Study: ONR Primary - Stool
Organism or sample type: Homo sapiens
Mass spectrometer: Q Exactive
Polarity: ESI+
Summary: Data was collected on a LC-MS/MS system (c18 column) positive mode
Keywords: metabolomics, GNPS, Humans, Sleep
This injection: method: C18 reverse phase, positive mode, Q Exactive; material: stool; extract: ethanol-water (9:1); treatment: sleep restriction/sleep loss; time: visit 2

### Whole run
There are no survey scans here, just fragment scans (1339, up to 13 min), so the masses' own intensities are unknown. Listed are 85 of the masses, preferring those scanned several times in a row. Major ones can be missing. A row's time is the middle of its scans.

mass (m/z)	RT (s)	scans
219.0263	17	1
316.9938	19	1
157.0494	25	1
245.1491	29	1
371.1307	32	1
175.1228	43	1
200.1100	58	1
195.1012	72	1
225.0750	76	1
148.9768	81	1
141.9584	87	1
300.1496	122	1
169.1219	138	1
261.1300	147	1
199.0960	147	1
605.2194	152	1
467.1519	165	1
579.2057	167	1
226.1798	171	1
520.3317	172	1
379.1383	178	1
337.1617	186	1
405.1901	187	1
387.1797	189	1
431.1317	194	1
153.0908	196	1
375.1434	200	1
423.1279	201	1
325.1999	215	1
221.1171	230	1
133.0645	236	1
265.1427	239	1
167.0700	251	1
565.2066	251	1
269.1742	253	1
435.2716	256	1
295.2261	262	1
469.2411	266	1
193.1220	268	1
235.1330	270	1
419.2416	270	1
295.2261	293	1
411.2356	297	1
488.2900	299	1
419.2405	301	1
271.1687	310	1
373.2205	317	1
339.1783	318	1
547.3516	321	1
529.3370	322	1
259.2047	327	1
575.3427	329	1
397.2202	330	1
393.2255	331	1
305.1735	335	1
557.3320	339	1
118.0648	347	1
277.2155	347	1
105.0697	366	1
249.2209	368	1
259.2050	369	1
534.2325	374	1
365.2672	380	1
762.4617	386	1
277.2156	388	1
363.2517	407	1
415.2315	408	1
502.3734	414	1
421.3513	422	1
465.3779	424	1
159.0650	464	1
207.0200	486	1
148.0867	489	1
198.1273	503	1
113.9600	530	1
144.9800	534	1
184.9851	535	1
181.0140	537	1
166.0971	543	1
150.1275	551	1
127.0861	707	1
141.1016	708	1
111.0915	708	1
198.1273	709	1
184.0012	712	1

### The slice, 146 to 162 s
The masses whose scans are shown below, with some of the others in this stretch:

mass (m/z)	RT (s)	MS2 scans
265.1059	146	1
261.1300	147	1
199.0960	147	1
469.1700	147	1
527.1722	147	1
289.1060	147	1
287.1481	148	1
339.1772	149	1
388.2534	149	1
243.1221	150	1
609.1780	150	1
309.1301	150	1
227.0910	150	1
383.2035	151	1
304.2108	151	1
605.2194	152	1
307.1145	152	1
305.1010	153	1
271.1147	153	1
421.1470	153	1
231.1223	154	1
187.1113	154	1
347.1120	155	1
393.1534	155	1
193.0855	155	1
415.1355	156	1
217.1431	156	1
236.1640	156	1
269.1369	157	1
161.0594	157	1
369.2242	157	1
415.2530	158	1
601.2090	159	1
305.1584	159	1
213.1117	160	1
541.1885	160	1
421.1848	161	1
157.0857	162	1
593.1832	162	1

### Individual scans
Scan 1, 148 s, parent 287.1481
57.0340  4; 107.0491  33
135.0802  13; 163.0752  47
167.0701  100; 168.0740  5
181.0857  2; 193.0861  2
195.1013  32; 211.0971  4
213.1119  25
Tentatively COc1cc(CCCO)cc(OC)c1OC(CO)CO (C14H22O6, [M+H]+). Estimated probability 0.68.
Annotated peaks:
213.1119 C11H17O4+
211.0971 C11H15O4+
195.1013 C11H15O3+
167.0701 C9H11O3+
135.0802 C9H11O+
107.0491 C7H7O+
Chance of each structure for C14H22O6 [M+H]+:
COc1cc(CCCO)cc(OC)c1OC(CO)CO, p=0.68
something else, p=0.32

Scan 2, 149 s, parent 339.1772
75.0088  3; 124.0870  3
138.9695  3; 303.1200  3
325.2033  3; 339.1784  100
Best ion formula, uncertain: C16H28NaO6+. A better scan would help confirm this.

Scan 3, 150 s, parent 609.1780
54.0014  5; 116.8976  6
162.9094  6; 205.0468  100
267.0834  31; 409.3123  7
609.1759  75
Best ion formula, uncertain: C26H34NaO15+. Estimated probability 0.74.
Annotated peaks:
609.1759 precursor
267.0834 C11H16NaO6+
205.0468 C9H10NaO4+
Chance of each structure for C26H34O15 [M+Na]+:
COc1cc(C(=O)OCC2OC(OC(CO)C(O)c3cc(OC)c(O)c(OC)c3)C(O)C(O)C2O)cc(OC)c1O, p=0.12
something else, p=0.88

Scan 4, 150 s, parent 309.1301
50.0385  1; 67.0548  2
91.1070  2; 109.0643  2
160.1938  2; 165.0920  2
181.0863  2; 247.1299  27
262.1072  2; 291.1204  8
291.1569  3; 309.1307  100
Appears at about the same time as scan 1, and the two masses fit one molecule, C14H22O6, as [M+H]+ there and [M+Na]+ here. The ion is then C14H22NaO6+.
Annotated peaks:
309.1307 precursor
291.1204 C14H20NaO5+
247.1299 C13H20NaO3+
181.0863 C10H13O3+
109.0643 C7H9O+
67.0548 C5H7+

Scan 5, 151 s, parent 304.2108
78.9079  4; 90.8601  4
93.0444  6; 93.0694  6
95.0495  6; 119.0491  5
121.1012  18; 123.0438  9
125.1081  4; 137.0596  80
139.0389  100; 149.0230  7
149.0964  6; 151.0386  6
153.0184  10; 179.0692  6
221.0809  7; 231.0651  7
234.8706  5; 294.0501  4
Best ion formula, uncertain: C15H30NO5+. Another ion of the same compound would help confirm this. Estimated probability 0.69.
Annotated peaks:
151.0386 C8H7O3+
149.0964 C10H13O+
139.0389 C7H7O3+
137.0596 C8H9O2+
123.0438 C7H7O2+
121.1012 C9H13+
119.0491 C8H7O+
95.0495 C6H7O+
93.0694 C7H9+

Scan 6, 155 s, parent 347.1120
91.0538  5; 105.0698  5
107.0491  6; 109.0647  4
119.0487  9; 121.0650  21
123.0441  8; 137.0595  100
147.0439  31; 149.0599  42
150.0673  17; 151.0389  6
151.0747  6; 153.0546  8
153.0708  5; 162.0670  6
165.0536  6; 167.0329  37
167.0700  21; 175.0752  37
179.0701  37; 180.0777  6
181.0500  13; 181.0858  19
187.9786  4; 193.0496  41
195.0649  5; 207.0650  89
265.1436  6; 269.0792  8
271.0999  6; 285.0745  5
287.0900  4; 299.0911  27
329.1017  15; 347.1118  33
Ion formula C18H19O7+; adduct and structure open. Estimated probability 1.00.
Annotated peaks:
347.1118 precursor
329.1017 C18H17O6+
299.0911 C17H15O5+
285.0745 C16H13O5+
207.0650 C11H11O4+
195.0649 C10H11O4+
193.0496 C10H9O4+
181.0858 C10H13O3+
181.0500 C9H9O4+
179.0701 C10H11O3+
175.0752 C11H11O2+
167.0700 C9H11O3+
167.0329 C8H7O4+
165.0536 C9H9O3+
153.0546 C8H9O3+
151.0747 C9H11O2+
151.0389 C8H7O3+
150.0673 C9H10O2+•
149.0599 C9H9O2+
147.0439 C9H7O2+
137.0595 C8H9O2+
123.0441 C7H7O2+
121.0650 C8H9O+
119.0487 C8H7O+
109.0647 C7H9O+
107.0491 C7H7O+
105.0698 C8H9+
91.0538 C7H7+
Chance of each structure for C18H20O8 [M+H-H2O]+:
guaiacylglycerol-beta-vanillic acid ether, COc1cc(C(O)C(CO)Oc2ccc(C(=O)O)cc2OC)ccc1O, p=0.10
something else, p=0.90

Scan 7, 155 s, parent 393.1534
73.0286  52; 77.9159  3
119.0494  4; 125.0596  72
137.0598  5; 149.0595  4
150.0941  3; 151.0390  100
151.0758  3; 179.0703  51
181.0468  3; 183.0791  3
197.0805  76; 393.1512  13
Ion formula C20H25O8+; adduct and structure open. Estimated probability 1.00.
Annotated peaks:
393.1512 precursor
197.0805 C10H13O4+
179.0703 C10H11O3+
151.0390 C8H7O3+
137.0598 C8H9O2+
125.0596 C7H9O2+
73.0286 C3H5O2+

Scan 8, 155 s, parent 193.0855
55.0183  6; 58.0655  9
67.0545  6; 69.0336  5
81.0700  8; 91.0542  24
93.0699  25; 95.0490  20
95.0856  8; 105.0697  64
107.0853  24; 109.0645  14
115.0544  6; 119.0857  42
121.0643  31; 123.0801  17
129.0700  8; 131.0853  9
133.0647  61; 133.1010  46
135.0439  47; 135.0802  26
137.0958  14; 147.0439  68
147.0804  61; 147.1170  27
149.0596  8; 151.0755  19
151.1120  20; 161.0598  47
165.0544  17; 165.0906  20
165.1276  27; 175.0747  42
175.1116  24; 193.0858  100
Ion formula C11H13O3+; adduct and structure open. Estimated probability 1.00.
Annotated peaks:
193.0858 precursor
175.0747 C11H11O2+
165.0906 C10H13O2+
165.0544 C9H9O3+
161.0598 C10H9O2+
151.0755 C9H11O2+
149.0596 C9H9O2+
147.0804 C10H11O+
147.0439 C9H7O2+
137.0958 C9H13O+
135.0802 C9H11O+
135.0439 C8H7O2+
133.0647 C9H9O+
131.0853 C10H11+
129.0700 C10H9+
123.0801 C8H11O+
121.0643 C8H9O+
119.0857 C9H11+
115.0544 C9H7+
109.0645 C7H9O+
107.0853 C8H11+
105.0697 C8H9+
95.0856 C7H11+
95.0490 C6H7O+
93.0699 C7H9+
91.0542 C7H7+
81.0700 C6H9+
69.0336 C4H5O+
67.0545 C5H7+
55.0183 C3H3O+

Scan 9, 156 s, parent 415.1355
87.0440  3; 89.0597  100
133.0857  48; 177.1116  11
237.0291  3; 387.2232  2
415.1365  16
Best ion formula, uncertain: C20H24NaO8+. Another ion of the same compound would help confirm this. Estimated probability 0.87.
Annotated peaks:
415.1365 precursor
177.1116 C8H17O4+
133.0857 C6H13O3+
89.0597 C4H9O2+

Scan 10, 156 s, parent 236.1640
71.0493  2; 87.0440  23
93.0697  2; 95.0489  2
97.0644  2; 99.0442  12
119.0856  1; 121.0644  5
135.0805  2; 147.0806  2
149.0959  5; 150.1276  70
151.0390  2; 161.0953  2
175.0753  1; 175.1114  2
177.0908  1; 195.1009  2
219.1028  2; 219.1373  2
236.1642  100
Ion formula C14H22NO2+; adduct and structure open. Estimated probability 0.99.
Annotated peaks:
236.1642 precursor
150.1276 C10H16N+
149.0959 C10H13O+
121.0644 C8H9O+
99.0442 C5H7O2+
87.0440 C4H7O2+

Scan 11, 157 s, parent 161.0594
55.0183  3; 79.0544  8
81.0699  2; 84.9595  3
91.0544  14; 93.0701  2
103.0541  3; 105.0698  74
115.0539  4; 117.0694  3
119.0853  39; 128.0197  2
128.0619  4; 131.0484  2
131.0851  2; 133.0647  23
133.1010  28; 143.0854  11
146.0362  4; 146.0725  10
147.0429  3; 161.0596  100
Ion formula C10H9O2+; adduct and structure open. Estimated probability 1.00.
Annotated peaks:
161.0596 precursor
133.0647 C9H9O+
115.0539 C9H7+
105.0698 C8H9+
103.0541 C8H7+
91.0544 C7H7+
79.0544 C6H7+
Chance of each structure:
2-Methoxycinnamic acid, COc1ccccc1C=CC(=O)O as [M+H-H2O]+, p=0.18
6-Methylcoumarin, Cc1ccc2oc(=O)ccc2c1 as [M+H]+, p=0.03
something else, p=0.79

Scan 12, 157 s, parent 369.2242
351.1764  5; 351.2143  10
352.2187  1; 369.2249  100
C18H34NaO6+; most likely C18H34O6 as [M+Na]+. No structure assigned. Estimated probability 0.99.
Annotated peaks:
369.2249 precursor
351.2143 C18H32NaO5+
Chance of each structure for C18H34O6 [M+Na]+:
Phloionic acid, O=C(O)CCCCCCCC(O)C(O)CCCCCCCC(=O)O, p=0.14
13-(2,3-dihydroxycyclopentyl)-6,7-dihydroxytridecanoic acid, O=C(O)CCCCC(O)C(O)CCCCCCC1CCC(O)C1O, p=0.03
something else, p=0.83

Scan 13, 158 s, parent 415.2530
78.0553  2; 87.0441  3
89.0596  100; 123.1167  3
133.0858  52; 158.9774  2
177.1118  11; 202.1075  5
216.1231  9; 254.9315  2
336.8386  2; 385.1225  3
C18H38O10, seen as [M+H]+; assigned to Nonaethylene glycol, OCCOCCOCCOCCOCCOCCOCCOCCOCCO. Estimated probability 0.91.
Annotated peaks:
177.1118 C8H17O4+ from *CCOCCOCCOCCO
133.0858 C6H13O3+ from *CCOCCOCCO
89.0596 C4H9O2+ from *CCOCCO
Chance of each structure for C18H38O10 [M+H]+:
Nonaethylene glycol, OCCOCCOCCOCCOCCOCCOCCOCCOCCO, p=0.91
something else, p=0.09

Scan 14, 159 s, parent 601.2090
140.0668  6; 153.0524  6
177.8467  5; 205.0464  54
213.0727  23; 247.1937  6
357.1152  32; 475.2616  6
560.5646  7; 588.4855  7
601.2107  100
Best ion formula, uncertain: C25H38NaO15+. Estimated probability 0.52.
Annotated peaks:
601.2107 precursor
357.1152 C14H22NaO9+
213.0727 C8H14NaO5+
205.0464 C9H10NaO4+
153.0524 C6H10NaO3+

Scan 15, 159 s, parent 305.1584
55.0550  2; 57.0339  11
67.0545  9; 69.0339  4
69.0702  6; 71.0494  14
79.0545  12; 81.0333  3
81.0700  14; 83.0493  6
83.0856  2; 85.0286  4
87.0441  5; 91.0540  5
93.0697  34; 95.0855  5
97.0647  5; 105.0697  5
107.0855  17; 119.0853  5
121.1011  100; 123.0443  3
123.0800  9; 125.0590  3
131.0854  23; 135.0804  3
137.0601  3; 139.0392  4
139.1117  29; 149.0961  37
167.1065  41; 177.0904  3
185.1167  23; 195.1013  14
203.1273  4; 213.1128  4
C14H25O7+; most likely C14H24O7 as [M+H]+. No structure assigned. Estimated probability 0.80.
Annotated peaks:
213.1128 C11H17O4+
195.1013 C11H15O3+
185.1167 C10H17O3+
167.1065 C10H15O2+
149.0961 C10H13O+
139.1117 C9H15O+
131.0854 C10H11+
123.0800 C8H11O+
121.1011 C9H13+
119.0853 C9H11+
107.0855 C8H11+
105.0697 C8H9+
97.0647 C6H9O+
95.0855 C7H11+
93.0697 C7H9+
91.0540 C7H7+
87.0441 C4H7O2+
83.0493 C5H7O+
81.0700 C6H9+
79.0545 C6H7+
71.0494 C4H7O+
69.0702 C5H9+
67.0545 C5H7+
57.0339 C3H5O+

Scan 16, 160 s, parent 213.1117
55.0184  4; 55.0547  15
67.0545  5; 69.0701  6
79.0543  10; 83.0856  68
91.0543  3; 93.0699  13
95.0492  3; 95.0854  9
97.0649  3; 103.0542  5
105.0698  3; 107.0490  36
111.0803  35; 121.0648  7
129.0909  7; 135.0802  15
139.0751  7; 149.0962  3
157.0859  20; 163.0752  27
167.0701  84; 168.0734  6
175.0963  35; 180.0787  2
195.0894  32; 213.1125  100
C11H17O4+; most likely C11H16O4 as [M+H]+. No structure assigned. Estimated probability 0.93.
Annotated peaks:
213.1125 precursor
175.0963 C8H15O4+
167.0701 C9H11O3+
163.0752 C10H11O2+
157.0859 C8H13O3+
139.0751 C8H11O2+
135.0802 C9H11O+
129.0909 C7H13O2+
121.0648 C8H9O+
111.0803 C7H11O+
107.0490 C7H7O+
103.0542 C8H7+
95.0854 C7H11+
93.0699 C7H9+
83.0856 C6H11+
79.0543 C6H7+
69.0701 C5H9+
67.0545 C5H7+
55.0547 C4H7+
55.0184 C3H3O+
Chance of each structure for C11H16O4 [M+H]+:
4-(3-hydroxypropyl)-2,6-dimethoxyphenol, COc1cc(CCCO)cc(OC)c1O, p=0.26
something else, p=0.74

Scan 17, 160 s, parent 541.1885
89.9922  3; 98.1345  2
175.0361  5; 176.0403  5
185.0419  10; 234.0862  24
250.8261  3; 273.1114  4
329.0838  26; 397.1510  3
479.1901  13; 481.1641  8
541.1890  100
C23H34NaO13+; most likely C23H34O13 as [M+Na]+. No structure assigned. Estimated probability 0.95.
Annotated peaks:
541.1890 precursor
479.1901 C22H32NaO10+
329.0838 C12H18NaO9+
273.1114 C16H17O4+
234.0862 C11H15NaO4+•
185.0419 C6H10NaO5+
175.0361 C8H8NaO3+
Chance of each structure for C23H34O13 [M+Na]+:
COc1cc(CCCO)cc(OC)c1OC1OC(COC(=O)CC(C)(O)CC(=O)O)C(O)C(O)C1O (in silico), p=0.21
something else, p=0.79

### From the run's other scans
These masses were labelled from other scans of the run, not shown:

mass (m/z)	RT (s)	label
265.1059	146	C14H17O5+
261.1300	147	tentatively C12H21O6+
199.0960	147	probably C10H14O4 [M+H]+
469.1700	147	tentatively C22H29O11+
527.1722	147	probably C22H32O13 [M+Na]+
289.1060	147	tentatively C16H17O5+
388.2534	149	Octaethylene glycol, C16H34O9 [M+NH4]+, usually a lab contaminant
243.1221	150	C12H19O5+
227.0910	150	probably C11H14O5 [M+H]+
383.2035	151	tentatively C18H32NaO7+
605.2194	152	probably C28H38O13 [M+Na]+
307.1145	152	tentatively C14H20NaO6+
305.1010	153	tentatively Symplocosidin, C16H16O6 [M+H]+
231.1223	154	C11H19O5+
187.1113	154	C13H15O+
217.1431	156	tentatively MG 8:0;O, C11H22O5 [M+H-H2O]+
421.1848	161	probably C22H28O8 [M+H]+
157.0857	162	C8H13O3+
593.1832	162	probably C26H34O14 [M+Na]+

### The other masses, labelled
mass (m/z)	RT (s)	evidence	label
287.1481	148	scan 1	tentatively COc1cc(CCCO)cc(OC)c1OC(CO)CO, C14H22O6 [M+H]+
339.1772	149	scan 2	tentatively C16H28NaO6+
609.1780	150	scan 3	tentatively C26H34NaO15+
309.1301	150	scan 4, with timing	probably [M+Na]+ of the molecule that gives 287.1481 (tentatively COc1cc(CCCO)cc(OC)c1OC(CO)CO)
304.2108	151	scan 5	tentatively C15H30NO5+
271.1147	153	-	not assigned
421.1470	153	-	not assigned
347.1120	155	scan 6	C18H19O7+
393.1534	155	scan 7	C20H25O8+
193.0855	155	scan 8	C11H13O3+
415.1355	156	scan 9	tentatively C20H24NaO8+
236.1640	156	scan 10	C14H22NO2+
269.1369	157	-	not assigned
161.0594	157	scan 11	C10H9O2+
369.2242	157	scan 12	probably C18H34O6 [M+Na]+
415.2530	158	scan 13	Nonaethylene glycol, C18H38O10 [M+H]+, usually a lab contaminant
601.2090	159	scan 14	tentatively C25H38NaO15+
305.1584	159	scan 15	probably C14H24O7 [M+H]+
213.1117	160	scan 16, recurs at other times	probably C11H16O4 [M+H]+ (perhaps background, or a peak's tail)
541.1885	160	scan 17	probably C23H34O13 [M+Na]+

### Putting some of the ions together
- At 148 s, 2 masses probably come from one molecule, tentatively COc1cc(CCCO)cc(OC)c1OC(CO)CO (C14H22O6): 287.1481 [M+H]+ and 309.1301 [M+Na]+.